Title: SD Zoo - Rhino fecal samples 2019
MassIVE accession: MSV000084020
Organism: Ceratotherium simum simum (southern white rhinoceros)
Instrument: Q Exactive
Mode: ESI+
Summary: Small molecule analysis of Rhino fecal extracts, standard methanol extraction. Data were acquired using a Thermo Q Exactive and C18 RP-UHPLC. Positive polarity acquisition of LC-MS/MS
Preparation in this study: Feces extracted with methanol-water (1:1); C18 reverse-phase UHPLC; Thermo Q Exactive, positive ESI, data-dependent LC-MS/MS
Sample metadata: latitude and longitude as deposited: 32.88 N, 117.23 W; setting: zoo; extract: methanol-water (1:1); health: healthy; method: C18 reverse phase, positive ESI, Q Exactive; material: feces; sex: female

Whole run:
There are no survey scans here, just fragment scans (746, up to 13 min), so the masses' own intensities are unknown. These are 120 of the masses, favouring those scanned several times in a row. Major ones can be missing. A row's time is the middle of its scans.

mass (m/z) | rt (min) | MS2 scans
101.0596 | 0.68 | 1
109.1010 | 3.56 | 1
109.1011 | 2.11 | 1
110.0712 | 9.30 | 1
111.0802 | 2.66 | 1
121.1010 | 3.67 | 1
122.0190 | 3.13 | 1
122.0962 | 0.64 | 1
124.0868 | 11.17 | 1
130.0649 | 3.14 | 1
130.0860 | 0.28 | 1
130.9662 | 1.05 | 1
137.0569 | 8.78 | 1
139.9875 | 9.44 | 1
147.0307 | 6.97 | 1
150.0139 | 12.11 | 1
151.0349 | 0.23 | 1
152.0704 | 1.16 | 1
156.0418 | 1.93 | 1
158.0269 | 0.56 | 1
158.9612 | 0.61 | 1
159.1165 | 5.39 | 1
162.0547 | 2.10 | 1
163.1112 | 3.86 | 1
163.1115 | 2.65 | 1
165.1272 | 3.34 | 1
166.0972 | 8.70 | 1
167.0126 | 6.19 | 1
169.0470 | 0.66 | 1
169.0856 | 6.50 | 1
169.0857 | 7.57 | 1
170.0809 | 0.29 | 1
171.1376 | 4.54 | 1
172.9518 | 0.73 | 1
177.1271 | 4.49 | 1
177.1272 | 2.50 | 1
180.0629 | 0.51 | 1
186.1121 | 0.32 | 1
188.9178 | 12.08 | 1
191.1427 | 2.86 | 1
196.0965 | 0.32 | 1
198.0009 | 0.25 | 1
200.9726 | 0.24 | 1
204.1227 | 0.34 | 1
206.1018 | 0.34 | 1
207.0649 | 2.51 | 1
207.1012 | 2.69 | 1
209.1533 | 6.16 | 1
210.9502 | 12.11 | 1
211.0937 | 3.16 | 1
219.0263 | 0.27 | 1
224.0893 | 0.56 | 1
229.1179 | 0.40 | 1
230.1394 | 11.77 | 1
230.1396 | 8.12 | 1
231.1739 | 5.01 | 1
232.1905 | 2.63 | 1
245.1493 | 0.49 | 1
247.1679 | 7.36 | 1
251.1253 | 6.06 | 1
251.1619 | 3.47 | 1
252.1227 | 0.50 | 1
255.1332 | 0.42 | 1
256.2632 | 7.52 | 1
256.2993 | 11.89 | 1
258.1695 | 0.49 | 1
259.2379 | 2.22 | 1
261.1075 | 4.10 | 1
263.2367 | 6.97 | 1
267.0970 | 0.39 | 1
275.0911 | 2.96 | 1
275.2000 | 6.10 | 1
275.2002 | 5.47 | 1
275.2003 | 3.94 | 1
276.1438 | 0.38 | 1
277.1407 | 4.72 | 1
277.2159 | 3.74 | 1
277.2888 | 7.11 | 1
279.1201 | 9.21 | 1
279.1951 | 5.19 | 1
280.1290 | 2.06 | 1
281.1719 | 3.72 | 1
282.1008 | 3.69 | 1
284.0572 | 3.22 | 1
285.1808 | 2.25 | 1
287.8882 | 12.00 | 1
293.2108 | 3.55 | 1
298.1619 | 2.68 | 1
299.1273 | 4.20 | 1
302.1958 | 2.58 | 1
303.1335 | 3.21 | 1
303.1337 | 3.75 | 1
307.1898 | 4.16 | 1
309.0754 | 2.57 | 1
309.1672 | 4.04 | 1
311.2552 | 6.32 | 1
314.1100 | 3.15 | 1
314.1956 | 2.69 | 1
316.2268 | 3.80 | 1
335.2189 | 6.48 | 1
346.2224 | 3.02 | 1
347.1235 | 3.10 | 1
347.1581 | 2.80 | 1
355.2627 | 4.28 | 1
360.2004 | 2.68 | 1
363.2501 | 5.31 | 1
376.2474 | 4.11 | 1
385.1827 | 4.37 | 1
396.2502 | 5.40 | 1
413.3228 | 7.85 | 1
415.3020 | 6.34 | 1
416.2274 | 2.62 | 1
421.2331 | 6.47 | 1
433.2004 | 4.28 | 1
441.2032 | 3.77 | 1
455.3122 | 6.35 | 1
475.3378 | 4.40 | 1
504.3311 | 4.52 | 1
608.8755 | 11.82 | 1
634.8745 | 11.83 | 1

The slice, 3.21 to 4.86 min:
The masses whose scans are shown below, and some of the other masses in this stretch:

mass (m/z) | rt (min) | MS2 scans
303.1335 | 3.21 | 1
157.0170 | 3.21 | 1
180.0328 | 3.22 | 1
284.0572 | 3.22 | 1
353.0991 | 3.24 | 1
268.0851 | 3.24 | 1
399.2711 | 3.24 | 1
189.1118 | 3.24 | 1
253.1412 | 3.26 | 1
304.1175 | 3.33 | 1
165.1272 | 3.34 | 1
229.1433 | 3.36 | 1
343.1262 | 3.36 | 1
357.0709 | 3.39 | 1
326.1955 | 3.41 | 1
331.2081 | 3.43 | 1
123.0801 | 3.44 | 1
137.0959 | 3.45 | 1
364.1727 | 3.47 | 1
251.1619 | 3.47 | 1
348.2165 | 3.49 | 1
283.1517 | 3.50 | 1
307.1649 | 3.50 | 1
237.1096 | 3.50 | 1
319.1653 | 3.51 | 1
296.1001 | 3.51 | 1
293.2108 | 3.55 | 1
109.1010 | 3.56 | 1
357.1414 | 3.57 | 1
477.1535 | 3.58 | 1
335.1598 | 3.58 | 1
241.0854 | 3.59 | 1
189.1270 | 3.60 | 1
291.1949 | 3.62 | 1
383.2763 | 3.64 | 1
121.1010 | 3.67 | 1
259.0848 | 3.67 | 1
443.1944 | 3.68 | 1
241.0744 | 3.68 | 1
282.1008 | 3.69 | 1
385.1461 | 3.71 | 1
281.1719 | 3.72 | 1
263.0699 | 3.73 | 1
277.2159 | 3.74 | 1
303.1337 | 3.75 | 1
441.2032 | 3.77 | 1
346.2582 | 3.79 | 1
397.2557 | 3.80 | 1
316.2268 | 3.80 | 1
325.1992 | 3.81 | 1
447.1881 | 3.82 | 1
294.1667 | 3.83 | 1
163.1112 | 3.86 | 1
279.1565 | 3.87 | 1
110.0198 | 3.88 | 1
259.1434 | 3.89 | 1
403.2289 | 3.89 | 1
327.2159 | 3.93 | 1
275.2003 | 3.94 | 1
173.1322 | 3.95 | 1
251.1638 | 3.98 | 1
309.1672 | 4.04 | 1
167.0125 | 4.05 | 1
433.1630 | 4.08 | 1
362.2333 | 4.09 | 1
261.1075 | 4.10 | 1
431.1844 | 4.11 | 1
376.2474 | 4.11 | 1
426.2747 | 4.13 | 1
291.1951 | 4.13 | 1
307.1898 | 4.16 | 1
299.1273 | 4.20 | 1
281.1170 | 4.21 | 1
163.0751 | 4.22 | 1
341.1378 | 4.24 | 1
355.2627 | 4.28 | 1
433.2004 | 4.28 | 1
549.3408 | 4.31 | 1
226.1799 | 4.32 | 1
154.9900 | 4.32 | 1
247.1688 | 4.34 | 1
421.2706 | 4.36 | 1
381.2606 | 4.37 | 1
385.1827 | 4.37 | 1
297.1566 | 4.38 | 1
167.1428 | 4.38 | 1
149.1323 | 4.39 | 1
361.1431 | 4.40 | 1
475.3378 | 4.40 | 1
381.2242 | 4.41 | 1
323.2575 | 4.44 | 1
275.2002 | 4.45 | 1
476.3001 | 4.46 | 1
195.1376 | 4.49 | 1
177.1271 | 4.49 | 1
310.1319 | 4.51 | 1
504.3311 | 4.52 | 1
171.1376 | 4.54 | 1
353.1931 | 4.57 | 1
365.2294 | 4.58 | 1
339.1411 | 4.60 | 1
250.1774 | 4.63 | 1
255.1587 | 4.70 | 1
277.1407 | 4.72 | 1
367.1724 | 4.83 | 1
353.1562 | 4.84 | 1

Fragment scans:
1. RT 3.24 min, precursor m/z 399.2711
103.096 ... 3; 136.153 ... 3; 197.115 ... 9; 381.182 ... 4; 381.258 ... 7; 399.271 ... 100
The ion is C20H40NaO6+. A better scan would help confirm this.

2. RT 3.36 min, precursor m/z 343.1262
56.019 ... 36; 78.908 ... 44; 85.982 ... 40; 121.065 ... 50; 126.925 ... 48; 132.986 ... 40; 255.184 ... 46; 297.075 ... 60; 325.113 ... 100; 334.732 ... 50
Ion formula probably C16H20N2NaO5+. Another ion of the same compound would help confirm this.

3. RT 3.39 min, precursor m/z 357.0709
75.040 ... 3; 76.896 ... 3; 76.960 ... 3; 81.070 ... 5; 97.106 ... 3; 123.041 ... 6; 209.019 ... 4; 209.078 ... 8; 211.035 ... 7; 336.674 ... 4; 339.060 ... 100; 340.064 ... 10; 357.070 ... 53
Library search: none. No confident formula. Precursor loses H2O to 339.060. Small ions: 81.070 C6H9+.

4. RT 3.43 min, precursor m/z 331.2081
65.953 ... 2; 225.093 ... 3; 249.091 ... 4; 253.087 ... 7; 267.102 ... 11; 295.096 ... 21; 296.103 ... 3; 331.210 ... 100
The ion is C15H32NaO6+. Another ion of the same compound would help confirm this.

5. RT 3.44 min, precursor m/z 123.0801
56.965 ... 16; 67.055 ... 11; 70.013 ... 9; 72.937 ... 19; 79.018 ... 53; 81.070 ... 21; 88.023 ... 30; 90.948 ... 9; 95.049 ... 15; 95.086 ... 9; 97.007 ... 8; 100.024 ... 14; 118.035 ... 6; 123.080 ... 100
Likely formula C8H10O ([M+H]+, ion C8H11O+).

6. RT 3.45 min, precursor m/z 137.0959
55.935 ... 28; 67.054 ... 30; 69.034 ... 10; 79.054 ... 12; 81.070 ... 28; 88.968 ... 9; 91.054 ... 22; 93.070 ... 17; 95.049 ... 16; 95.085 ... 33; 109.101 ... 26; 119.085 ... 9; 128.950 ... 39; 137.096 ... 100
The ion is C9H13O+. Confidence 1.00.
Annotated peaks:
- 137.096 precursor
- 119.085 C9H11+
- 109.101 C8H13+
- 95.085 C7H11+
- 95.049 C6H7O+
- 93.070 C7H9+
- 91.054 C7H7+
- 81.070 C6H9+
- 79.054 C6H7+
- 69.034 C4H5O+
- 67.054 C5H7+

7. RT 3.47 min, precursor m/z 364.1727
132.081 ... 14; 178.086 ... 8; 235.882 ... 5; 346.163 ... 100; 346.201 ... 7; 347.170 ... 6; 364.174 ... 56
Ion formula probably C17H27NNaO6+. A better scan would help confirm this. Confidence 0.82.
Annotated peaks:
- 364.174 precursor
- 346.163 C17H25NNaO5+
- 178.086 C10H12NO2+
- 132.081 C9H10N+

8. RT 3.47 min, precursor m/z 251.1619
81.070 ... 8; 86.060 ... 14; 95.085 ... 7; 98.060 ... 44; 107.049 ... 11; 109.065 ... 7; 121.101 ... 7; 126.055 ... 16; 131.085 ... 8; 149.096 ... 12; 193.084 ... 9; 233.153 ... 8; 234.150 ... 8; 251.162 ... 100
Ion formula probably C13H24NaO3+. A better scan would help confirm this.

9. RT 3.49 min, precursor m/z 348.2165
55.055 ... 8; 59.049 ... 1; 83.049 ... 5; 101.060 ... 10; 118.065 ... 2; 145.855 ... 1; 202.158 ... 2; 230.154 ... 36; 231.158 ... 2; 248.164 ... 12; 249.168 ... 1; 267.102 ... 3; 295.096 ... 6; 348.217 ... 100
Ion formula probably C20H30NO4+. Confidence 0.89.
Ranked candidates for C20H30NO4 [M]+:
- O=C(O)CCCCCCCC=Cc1cccc[n+]1CCCCC(=O)O (in silico): 0.13
- O=C(O)CCCCCCCC=Cc1ccc[n+](CCCCC(=O)O)c1 (in silico): 0.04
- something else: 0.83
Annotated peaks:
- 348.217 precursor
- 248.164 C15H22NO2+
- 230.154 C15H20NO+
- 202.158 C14H20N+
- 118.065 C8H8N+
- 101.060 C5H9O2+
- 83.049 C5H7O+
- 55.055 C4H7+

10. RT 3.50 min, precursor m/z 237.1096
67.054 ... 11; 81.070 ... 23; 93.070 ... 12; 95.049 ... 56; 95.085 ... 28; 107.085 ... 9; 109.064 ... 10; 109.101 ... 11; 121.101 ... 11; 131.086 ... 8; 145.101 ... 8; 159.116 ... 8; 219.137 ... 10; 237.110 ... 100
Ion formula probably C11H18NaO4+. Confidence 0.52.
Annotated peaks:
- 237.110 precursor
- 145.101 C11H13+
- 131.086 C10H11+
- 121.101 C9H13+
- 109.101 C8H13+
- 109.064 C7H9O+
- 107.085 C8H11+
- 95.085 C7H11+
- 95.049 C6H7O+
- 93.070 C7H9+
- 81.070 C6H9+
- 67.054 C5H7+

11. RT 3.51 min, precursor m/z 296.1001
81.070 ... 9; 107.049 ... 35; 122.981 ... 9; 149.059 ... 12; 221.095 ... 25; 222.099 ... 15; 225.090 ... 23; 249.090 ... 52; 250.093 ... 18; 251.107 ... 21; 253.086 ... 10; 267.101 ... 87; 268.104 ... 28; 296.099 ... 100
Ion formula probably C18H15O4+. The selected precursor is its M+1 isotope peak. Confidence 0.78.

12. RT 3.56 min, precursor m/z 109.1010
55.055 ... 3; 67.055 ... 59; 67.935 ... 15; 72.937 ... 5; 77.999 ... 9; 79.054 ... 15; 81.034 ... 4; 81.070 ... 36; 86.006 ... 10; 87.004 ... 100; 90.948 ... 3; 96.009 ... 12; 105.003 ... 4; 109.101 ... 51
The ion is C8H13+.

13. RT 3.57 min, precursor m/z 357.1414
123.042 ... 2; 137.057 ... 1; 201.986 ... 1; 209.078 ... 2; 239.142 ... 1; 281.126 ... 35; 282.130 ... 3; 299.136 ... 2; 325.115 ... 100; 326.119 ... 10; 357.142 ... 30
Likely formula C17H22N2O5 ([M+Na]+, ion C17H22N2NaO5+). Confidence 0.80. Likely class: Carboxylic acids and derivatives.
Annotated peaks:
- 357.142 precursor
- 325.115 C16H18N2NaO4+
- 281.126 C15H18N2NaO2+

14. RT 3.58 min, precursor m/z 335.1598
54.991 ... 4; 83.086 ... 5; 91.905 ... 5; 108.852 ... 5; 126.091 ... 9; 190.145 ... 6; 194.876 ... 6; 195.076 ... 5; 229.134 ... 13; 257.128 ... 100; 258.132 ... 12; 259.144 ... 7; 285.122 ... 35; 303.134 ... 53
Comes out with scan 13, and the two masses fit one molecule, C17H22N2O5, as [M+Na]+ there and [M+H]+ here. That would make the ion C17H23N2O5+.
Annotated peaks:
- 303.134 C16H19N2O4+
- 285.122 C16H17N2O3+
- 259.144 C15H19N2O2+
- 257.128 C15H17N2O2+
- 229.134 C14H17N2O+
- 195.076 C9H11N2O3+
- 126.091 C7H12NO+
- 83.086 C6H11+

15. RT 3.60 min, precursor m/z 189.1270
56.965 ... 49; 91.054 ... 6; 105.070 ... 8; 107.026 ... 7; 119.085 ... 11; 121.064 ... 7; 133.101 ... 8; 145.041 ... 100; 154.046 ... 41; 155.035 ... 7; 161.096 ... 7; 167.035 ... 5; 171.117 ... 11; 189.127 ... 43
The ion is C13H17O+. A better scan would help confirm this. Much of the strong signal is not assigned to this ion.

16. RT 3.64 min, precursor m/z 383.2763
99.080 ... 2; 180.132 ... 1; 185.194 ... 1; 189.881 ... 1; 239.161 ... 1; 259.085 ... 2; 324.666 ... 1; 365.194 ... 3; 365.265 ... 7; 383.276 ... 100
Ion formula probably C20H40NaO5+.

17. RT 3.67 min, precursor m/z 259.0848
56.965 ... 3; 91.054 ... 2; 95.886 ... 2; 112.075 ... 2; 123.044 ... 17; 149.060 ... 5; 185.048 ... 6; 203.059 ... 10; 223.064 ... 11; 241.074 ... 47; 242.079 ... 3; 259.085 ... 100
Likely metal adduct ion. Confidence 0.90.

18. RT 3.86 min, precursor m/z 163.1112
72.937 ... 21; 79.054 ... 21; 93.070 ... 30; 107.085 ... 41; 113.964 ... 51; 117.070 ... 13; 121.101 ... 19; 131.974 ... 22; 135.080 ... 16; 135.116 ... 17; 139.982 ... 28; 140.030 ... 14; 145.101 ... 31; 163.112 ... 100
The ion is C11H15O+. Confidence 1.00.
Annotated peaks:
- 163.112 precursor
- 145.101 C11H13+
- 135.116 C10H15+
- 135.080 C9H11O+
- 121.101 C9H13+
- 117.070 C9H9+
- 107.085 C8H11+
- 93.070 C7H9+
- 79.054 C6H7+

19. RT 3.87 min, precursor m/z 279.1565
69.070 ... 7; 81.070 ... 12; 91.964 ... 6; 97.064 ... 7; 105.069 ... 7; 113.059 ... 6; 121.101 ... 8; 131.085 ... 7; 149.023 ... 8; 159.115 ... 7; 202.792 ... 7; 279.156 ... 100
Ion formula probably C14H24NaO4+. A better scan would help confirm this. Confidence 0.89.
Annotated peaks:
- 279.156 precursor
- 131.085 C10H11+
- 121.101 C9H13+
- 113.059 C6H9O2+
- 105.069 C8H9+
- 97.064 C6H9O+
- 81.070 C6H9+
- 69.070 C5H9+

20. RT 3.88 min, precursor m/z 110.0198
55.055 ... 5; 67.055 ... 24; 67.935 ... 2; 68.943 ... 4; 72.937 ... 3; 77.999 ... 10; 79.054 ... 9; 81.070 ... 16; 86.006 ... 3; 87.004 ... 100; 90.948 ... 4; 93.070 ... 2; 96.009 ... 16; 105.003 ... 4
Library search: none. No confident formula.

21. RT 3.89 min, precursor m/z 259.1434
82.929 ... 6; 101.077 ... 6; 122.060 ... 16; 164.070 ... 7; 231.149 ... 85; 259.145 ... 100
Likely formula C15H18N2O2 ([M+H]+, ion C15H19N2O2+). Confidence 0.88.
Annotated peaks:
- 259.145 precursor
- 231.149 C14H19N2O+
- 164.070 C9H10NO2+
- 122.060 C7H8NO+

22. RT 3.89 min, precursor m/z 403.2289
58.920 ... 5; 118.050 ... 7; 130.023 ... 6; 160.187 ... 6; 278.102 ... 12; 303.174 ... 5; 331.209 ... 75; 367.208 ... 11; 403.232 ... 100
Likely formula C18H36O8 ([M+Na]+, ion C18H36NaO8+). A better scan would help confirm this. Confidence 0.90.
Ranked candidates for C18H36O8 [M+Na]+:
- CCC(C)COCCOCCOCCOCCOCCOCCC(=O)O: 0.22
- CC(O)COC(C)COC(C)COC(C)COC(C)COCCC(=O)O: 0.21
- CCCCCOCCOCCOCCOCCOCCOCCC(=O)O: 0.04
- something else: 0.53
Annotated peaks:
- 403.232 precursor
- 331.209 C15H32NaO6+

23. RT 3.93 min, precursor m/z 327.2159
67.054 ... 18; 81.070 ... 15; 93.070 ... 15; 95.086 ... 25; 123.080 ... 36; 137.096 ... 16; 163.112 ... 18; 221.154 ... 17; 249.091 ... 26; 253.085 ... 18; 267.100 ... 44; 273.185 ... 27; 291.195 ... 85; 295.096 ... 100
The ion is C18H31O5+. Confidence 0.99.
Annotated peaks:
- 291.195 C18H27O3+
- 273.185 C18H25O2+
- 221.154 C14H21O2+
- 163.112 C11H15O+
- 137.096 C9H13O+
- 123.080 C8H11O+
- 95.086 C7H11+
- 93.070 C7H9+
- 81.070 C6H9+
- 67.054 C5H7+

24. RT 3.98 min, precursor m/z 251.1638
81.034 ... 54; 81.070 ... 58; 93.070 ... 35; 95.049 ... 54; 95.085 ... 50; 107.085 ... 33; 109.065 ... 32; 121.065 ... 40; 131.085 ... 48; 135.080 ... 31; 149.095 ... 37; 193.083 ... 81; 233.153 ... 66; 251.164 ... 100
Likely formula C15H22O3 ([M+H]+, ion C15H23O3+). Confidence 0.73.
Annotated peaks:
- 251.164 precursor
- 233.153 C15H21O2+
- 149.095 C10H13O+
- 135.080 C9H11O+
- 131.085 C10H11+
- 121.065 C8H9O+
- 109.065 C7H9O+
- 107.085 C8H11+
- 95.085 C7H11+
- 95.049 C6H7O+
- 93.070 C7H9+
- 81.070 C6H9+
- 81.034 C5H5O+

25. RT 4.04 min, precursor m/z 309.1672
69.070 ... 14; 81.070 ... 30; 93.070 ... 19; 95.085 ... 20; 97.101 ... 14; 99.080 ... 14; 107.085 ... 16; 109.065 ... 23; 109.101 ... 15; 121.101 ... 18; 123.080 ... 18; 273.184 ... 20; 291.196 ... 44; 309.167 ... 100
Ion formula probably C15H26NaO5+. Another ion of the same compound would help confirm this. Confidence 0.66.
Annotated peaks:
- 309.167 precursor
- 123.080 C8H11O+
- 121.101 C9H13+
- 109.101 C8H13+
- 109.065 C7H9O+
- 107.085 C8H11+
- 99.080 C6H11O+
- 97.101 C7H13+
- 95.085 C7H11+
- 93.070 C7H9+
- 81.070 C6H9+
- 69.070 C5H9+

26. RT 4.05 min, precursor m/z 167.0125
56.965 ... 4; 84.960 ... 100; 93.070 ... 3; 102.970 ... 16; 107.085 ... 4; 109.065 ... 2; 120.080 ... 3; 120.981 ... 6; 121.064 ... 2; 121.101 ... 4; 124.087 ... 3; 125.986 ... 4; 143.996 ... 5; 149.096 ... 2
Likely inorganic or metal-containing ion. Confidence 0.80.

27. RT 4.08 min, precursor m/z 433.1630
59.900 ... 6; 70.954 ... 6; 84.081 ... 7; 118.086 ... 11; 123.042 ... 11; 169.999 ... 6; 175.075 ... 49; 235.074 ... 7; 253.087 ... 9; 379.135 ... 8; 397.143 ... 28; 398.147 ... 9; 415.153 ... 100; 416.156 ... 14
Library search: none. Candidate ion formulas, none certain: C21H26ClN4O4+ 0.31. Precursor loses H2O to 415.153, 2 H2O to 397.143. Small ions: 118.086 C5H12NO2+, 84.081 C5H10N+.

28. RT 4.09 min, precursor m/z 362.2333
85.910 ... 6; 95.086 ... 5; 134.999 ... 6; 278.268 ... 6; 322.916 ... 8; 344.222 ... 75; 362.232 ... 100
The ion is C21H32NO4+. A better scan would help confirm this. Confidence 0.97.
Ranked candidates for C21H31NO4 [M+H]+:
- CC(=NO)C1CCC2C3=CC(=O)C4CC(O)C(O)CC4(C)C3CCC21C: 0.11
- CC(=O)C1CCC2C3=CC(=NO)C4CC(O)C(O)CC4(C)C3CCC12C: 0.03
- CN1C(=O)C=CC2(C)C3CCC4(C)C(O)C(CC(=O)O)CC4C3CCC12: 0.03
- CJ-17, CC1CCC2C(C=CC(C)C2(C)C(O)=C2C(=O)C(C(C)O)N(C)C2=O)C1: 0.03
- something else: 0.80
Annotated peaks:
- 362.232 precursor
- 344.222 C21H30NO3+
- 95.086 C7H11+

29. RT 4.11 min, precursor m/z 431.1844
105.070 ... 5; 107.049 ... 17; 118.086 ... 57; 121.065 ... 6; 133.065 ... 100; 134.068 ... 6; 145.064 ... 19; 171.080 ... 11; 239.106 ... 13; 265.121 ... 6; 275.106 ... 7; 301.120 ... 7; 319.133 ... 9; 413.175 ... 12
The ion is C27H27O5+. A better scan would help confirm this. Confidence 0.92.
Annotated peaks:
- 413.175 C27H25O4+
- 319.133 C21H19O3+
- 275.106 C19H15O2+
- 239.106 C16H15O2+
- 171.080 C12H11O+
- 145.064 C10H9O+
- 133.065 C9H9O+
- 121.065 C8H9O+
- 107.049 C7H7O+
- 105.070 C8H9+

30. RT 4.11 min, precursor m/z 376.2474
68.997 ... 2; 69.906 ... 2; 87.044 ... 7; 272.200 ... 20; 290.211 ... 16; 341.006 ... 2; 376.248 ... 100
Ion formula probably C22H34NO4+. Confidence 0.70.
Annotated peaks:
- 376.248 precursor
- 290.211 C18H28NO2+
- 87.044 C4H7O2+
- 68.997 C3HO2+

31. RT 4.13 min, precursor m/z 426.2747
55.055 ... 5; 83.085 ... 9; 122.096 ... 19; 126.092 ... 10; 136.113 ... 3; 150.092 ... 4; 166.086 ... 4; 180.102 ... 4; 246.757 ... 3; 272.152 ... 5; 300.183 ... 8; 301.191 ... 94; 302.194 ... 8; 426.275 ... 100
Ion formula probably C25H36N3O3+. Confidence 0.69.
Annotated peaks:
- 426.275 precursor
- 301.191 C18H25N2O2+
- 180.102 C10H14NO2+
- 166.086 C9H12NO2+
- 150.092 C9H12NO+
- 126.092 C7H12NO+
- 122.096 C8H12N+
- 83.085 C6H11+
- 55.055 C4H7+

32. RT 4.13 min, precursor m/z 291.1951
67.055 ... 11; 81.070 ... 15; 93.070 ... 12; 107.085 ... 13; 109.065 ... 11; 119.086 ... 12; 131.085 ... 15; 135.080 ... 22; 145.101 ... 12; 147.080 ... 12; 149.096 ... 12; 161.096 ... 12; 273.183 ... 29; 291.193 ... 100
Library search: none. No confident formula. Small ions: 149.096 C10H13O+, 145.101 C11H13+, 135.080 C9H11O+, 131.085 C10H11+, 119.086 C9H11+, 109.065 C7H9O+, 107.085 C8H11+, 93.070 C7H9+, 81.070 C6H9+, 67.055 C5H7+.

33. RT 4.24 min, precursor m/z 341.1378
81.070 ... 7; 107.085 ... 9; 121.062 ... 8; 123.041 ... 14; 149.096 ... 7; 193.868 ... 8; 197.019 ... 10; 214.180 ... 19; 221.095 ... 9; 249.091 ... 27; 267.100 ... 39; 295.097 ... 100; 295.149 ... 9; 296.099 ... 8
Likely formula C20H20O5 ([M+H]+, ion C20H21O5+). Confidence 0.81.
Ranked candidates for C20H20O5 [M+H]+:
- CCOC1(C)c2ccc3c(c2CCC1O)C(=O)C(=O)c1c(C)coc1-3: 0.09
- CCOC(=O)C1C(C)COC12OC(=O)c1c2ccc2c(C)cccc12: 0.05
- 3-[6-(3-ethoxy-3-oxopropyl)dibenzofuran-4-yl]propanoic acid, CCOC(=O)CCc1cccc2c1oc1c(CCC(=O)O)cccc12: 0.04
- something else: 0.82
Annotated peaks:
- 295.097 C18H15O4+
- 267.100 C17H15O3+
- 249.091 C17H13O2+
- 149.096 C10H13O+
- 107.085 C8H11+
- 81.070 C6H9+

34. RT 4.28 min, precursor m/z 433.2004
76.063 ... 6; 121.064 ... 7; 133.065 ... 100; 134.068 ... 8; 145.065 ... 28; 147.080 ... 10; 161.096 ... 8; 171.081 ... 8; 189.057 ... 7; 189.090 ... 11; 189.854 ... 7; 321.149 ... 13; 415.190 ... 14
Likely formula C27H28O5 ([M+H]+, ion C27H29O5+). Confidence 0.76.
Ranked candidates for C27H28O5 [M+H]+:
- Oc1ccc(C=CCC2CC(C(O)c3ccc(O)cc3)COC2c2ccc(O)cc2)cc1: 0.48
- something else: 0.52
Annotated peaks:
- 415.190 C27H27O4+
- 321.149 C21H21O3+
- 189.090 C12H13O2+
- 171.081 C12H11O+
- 161.096 C11H13O+
- 147.080 C10H11O+
- 145.065 C10H9O+
- 133.065 C9H9O+
- 121.064 C8H9O+

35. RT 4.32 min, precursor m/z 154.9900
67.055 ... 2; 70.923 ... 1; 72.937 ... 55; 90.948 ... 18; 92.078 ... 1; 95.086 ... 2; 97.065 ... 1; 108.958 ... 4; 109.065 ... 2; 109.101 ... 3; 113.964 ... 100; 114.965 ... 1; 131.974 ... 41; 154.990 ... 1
Likely inorganic or metal-containing ion. Confidence 0.80.

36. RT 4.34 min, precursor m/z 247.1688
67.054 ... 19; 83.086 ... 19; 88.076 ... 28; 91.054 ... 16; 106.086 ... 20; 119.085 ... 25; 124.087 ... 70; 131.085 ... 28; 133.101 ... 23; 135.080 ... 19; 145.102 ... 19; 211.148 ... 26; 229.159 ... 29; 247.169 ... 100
Possibly a dimer of the ion at 124.087. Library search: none. No confident formula. Precursor loses H2O to 229.159, 2 H2O to 211.148. Small ions: 135.080 C9H11O+, 133.101 C10H13+, 131.085 C10H11+, 119.085 C9H11+, 91.054 C7H7+, 83.086 C6H11+, 67.054 C5H7+.

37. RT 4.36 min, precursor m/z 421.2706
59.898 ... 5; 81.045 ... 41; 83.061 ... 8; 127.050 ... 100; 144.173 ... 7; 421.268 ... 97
Ion formula probably C23H37N2O5+. A better scan would help confirm this. Confidence 0.80.
Annotated peaks:
- 421.268 precursor
- 127.050 C5H7N2O2+
- 83.061 C4H7N2+
- 81.045 C4H5N2+

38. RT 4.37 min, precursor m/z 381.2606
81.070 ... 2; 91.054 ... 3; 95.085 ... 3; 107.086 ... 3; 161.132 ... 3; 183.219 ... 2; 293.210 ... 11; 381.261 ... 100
Ion formula probably C20H38NaO5+. A better scan would help confirm this. Confidence 0.79.
Annotated peaks:
- 381.261 precursor
- 161.132 C12H17+
- 107.086 C8H11+
- 95.085 C7H11+
- 91.054 C7H7+
- 81.070 C6H9+

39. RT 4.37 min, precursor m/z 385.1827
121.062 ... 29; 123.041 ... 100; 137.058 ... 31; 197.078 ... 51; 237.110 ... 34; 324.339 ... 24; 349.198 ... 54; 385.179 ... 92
Likely formula C17H30O8 ([M+Na]+, ion C17H30NaO8+). A better scan would help confirm this. Confidence 0.77.
Annotated peaks:
- 385.179 precursor
- 237.110 C11H18NaO4+
- 197.078 C8H14NaO4+
- 137.058 C6H10NaO2+
- 123.041 C5H8NaO2+
- 121.062 C6H10NaO+

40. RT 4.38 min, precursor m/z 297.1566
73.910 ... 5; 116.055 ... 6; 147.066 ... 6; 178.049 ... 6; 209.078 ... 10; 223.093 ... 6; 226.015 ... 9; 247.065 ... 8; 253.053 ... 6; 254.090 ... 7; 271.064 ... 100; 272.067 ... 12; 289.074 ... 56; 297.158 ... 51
Probably not a sample metabolite as such: magnesium adduct ion, MgC9H27N3O4S+. Confidence 0.55.

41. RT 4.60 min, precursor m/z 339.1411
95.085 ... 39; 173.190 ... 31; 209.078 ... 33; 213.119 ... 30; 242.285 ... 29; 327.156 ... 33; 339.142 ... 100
Ion formula probably C15H24NaO7+. A better scan would help confirm this.

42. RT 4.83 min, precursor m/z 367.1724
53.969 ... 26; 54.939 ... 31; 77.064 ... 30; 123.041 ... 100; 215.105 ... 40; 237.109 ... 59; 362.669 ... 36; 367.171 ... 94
Ion formula probably C17H28NaO7+. The call may need more than this one scan. Confidence 0.68.
Annotated peaks:
- 367.171 precursor
- 237.109 C11H18NaO4+
- 215.105 C12H16NaO2+
- 123.041 C5H8NaO2+

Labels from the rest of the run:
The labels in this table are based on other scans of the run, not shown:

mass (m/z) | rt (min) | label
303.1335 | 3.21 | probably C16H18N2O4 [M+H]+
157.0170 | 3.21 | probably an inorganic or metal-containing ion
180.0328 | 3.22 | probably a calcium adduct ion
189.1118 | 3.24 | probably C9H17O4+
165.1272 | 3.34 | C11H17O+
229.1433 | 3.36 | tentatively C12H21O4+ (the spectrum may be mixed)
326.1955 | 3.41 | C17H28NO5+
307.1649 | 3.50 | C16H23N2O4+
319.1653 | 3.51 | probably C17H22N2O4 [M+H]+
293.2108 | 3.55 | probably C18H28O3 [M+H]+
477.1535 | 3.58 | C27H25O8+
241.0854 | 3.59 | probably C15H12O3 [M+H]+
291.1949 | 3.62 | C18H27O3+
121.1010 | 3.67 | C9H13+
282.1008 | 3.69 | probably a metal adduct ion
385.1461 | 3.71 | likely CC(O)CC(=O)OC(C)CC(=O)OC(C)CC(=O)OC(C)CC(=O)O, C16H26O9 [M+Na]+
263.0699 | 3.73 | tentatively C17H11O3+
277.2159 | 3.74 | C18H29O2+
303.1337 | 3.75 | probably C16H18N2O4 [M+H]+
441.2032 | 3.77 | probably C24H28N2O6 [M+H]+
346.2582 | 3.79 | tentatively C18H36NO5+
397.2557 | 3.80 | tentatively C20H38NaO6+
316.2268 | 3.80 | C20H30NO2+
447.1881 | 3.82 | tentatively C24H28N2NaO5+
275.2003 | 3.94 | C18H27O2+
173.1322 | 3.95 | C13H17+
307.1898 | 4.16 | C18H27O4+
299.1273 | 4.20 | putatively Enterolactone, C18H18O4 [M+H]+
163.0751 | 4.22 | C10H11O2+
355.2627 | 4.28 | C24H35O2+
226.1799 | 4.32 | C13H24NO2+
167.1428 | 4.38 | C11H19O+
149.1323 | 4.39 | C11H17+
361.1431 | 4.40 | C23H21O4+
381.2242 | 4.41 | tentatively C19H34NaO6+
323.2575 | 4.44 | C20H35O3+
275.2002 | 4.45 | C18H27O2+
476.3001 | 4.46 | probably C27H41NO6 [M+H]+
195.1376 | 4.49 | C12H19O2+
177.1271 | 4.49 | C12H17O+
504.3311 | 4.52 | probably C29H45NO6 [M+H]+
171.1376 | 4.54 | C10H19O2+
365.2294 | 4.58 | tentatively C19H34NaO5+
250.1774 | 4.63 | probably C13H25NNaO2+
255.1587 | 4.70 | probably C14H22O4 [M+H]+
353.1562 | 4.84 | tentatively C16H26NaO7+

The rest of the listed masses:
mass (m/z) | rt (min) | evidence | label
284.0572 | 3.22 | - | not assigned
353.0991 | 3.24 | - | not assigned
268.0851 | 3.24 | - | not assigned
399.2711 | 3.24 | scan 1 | probably C20H40NaO6+
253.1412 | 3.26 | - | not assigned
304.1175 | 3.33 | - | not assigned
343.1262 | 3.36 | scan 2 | tentatively C16H20N2NaO5+
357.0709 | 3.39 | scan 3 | not assigned
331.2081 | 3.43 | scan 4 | probably C15H32NaO6+
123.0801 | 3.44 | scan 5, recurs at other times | probably C8H10O [M+H]+ (perhaps background, or a peak's tail)
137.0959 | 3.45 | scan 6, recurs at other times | C9H13O+ (perhaps background, or a peak's tail)
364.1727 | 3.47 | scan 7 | tentatively C17H27NNaO6+
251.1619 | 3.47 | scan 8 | tentatively C13H24NaO3+
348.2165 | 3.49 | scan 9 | tentatively C20H30NO4+
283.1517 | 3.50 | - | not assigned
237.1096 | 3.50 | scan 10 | tentatively C11H18NaO4+
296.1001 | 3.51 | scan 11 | perhaps an isotope peak of C18H15O4+
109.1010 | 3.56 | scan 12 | probably C8H13+
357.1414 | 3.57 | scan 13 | probably C17H22N2O5 [M+Na]+
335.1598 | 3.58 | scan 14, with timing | probably [M+H]+ of the molecule that gives 357.1414 (C17H22N2O5)
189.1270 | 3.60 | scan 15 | probably C13H17O+ (the spectrum may be mixed)
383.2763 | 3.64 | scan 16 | tentatively C20H40NaO5+
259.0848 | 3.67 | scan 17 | probably a metal adduct ion
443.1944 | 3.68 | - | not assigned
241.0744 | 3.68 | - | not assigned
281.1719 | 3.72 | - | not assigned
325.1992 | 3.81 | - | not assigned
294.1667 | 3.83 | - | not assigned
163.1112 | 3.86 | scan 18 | C11H15O+
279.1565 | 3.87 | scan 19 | tentatively C14H24NaO4+
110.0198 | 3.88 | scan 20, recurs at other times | not assigned (perhaps background, or a peak's tail)
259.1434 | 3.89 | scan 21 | probably C15H18N2O2 [M+H]+
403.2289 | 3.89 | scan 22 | probably C18H36O8 [M+Na]+
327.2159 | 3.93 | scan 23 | C18H31O5+
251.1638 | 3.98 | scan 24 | probably C15H22O3 [M+H]+
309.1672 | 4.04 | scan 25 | tentatively C15H26NaO5+
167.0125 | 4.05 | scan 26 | probably an inorganic or metal-containing ion
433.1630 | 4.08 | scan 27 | not assigned
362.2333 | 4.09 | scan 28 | probably C21H32NO4+
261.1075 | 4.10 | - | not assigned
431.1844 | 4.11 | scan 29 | probably C27H27O5+
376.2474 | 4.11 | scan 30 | tentatively C22H34NO4+
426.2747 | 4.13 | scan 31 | tentatively C25H36N3O3+
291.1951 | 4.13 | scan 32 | not assigned
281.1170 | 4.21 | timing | probably [M+H-H2O]+ of the molecule that gives 299.1273 (putatively Enterolactone)
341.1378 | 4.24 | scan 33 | probably C20H20O5 [M+H]+
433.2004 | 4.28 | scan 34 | probably C27H28O5 [M+H]+
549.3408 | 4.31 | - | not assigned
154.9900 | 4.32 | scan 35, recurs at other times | probably an inorganic or metal-containing ion (perhaps background, or a peak's tail)
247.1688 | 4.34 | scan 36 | not assigned
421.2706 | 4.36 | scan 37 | tentatively C23H37N2O5+
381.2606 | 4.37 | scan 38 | tentatively C20H38NaO5+
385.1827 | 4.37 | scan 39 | probably C17H30O8 [M+Na]+
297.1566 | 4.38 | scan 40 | probably a magnesium adduct ion
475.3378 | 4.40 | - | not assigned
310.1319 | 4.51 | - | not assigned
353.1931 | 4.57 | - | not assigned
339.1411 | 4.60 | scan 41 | tentatively C15H24NaO7+
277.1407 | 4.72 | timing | probably [M+Na]+ of the molecule that gives 255.1587 (C14H22O4)
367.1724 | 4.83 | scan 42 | tentatively C17H28NaO7+

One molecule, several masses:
- At 3.57 min, 2 masses probably come from one molecule, C17H22N2O5: 357.1414 [M+Na]+ and 335.1598 [M+H]+.
- At 4.20 min, 2 masses probably come from one molecule, putatively Enterolactone (C18H18O4): 299.1273 [M+H]+ and 281.1170 [M+H-H2O]+.
- At 4.70 min, 2 masses probably come from one molecule, C14H22O4: 255.1587 [M+H]+ and 277.1407 [M+Na]+.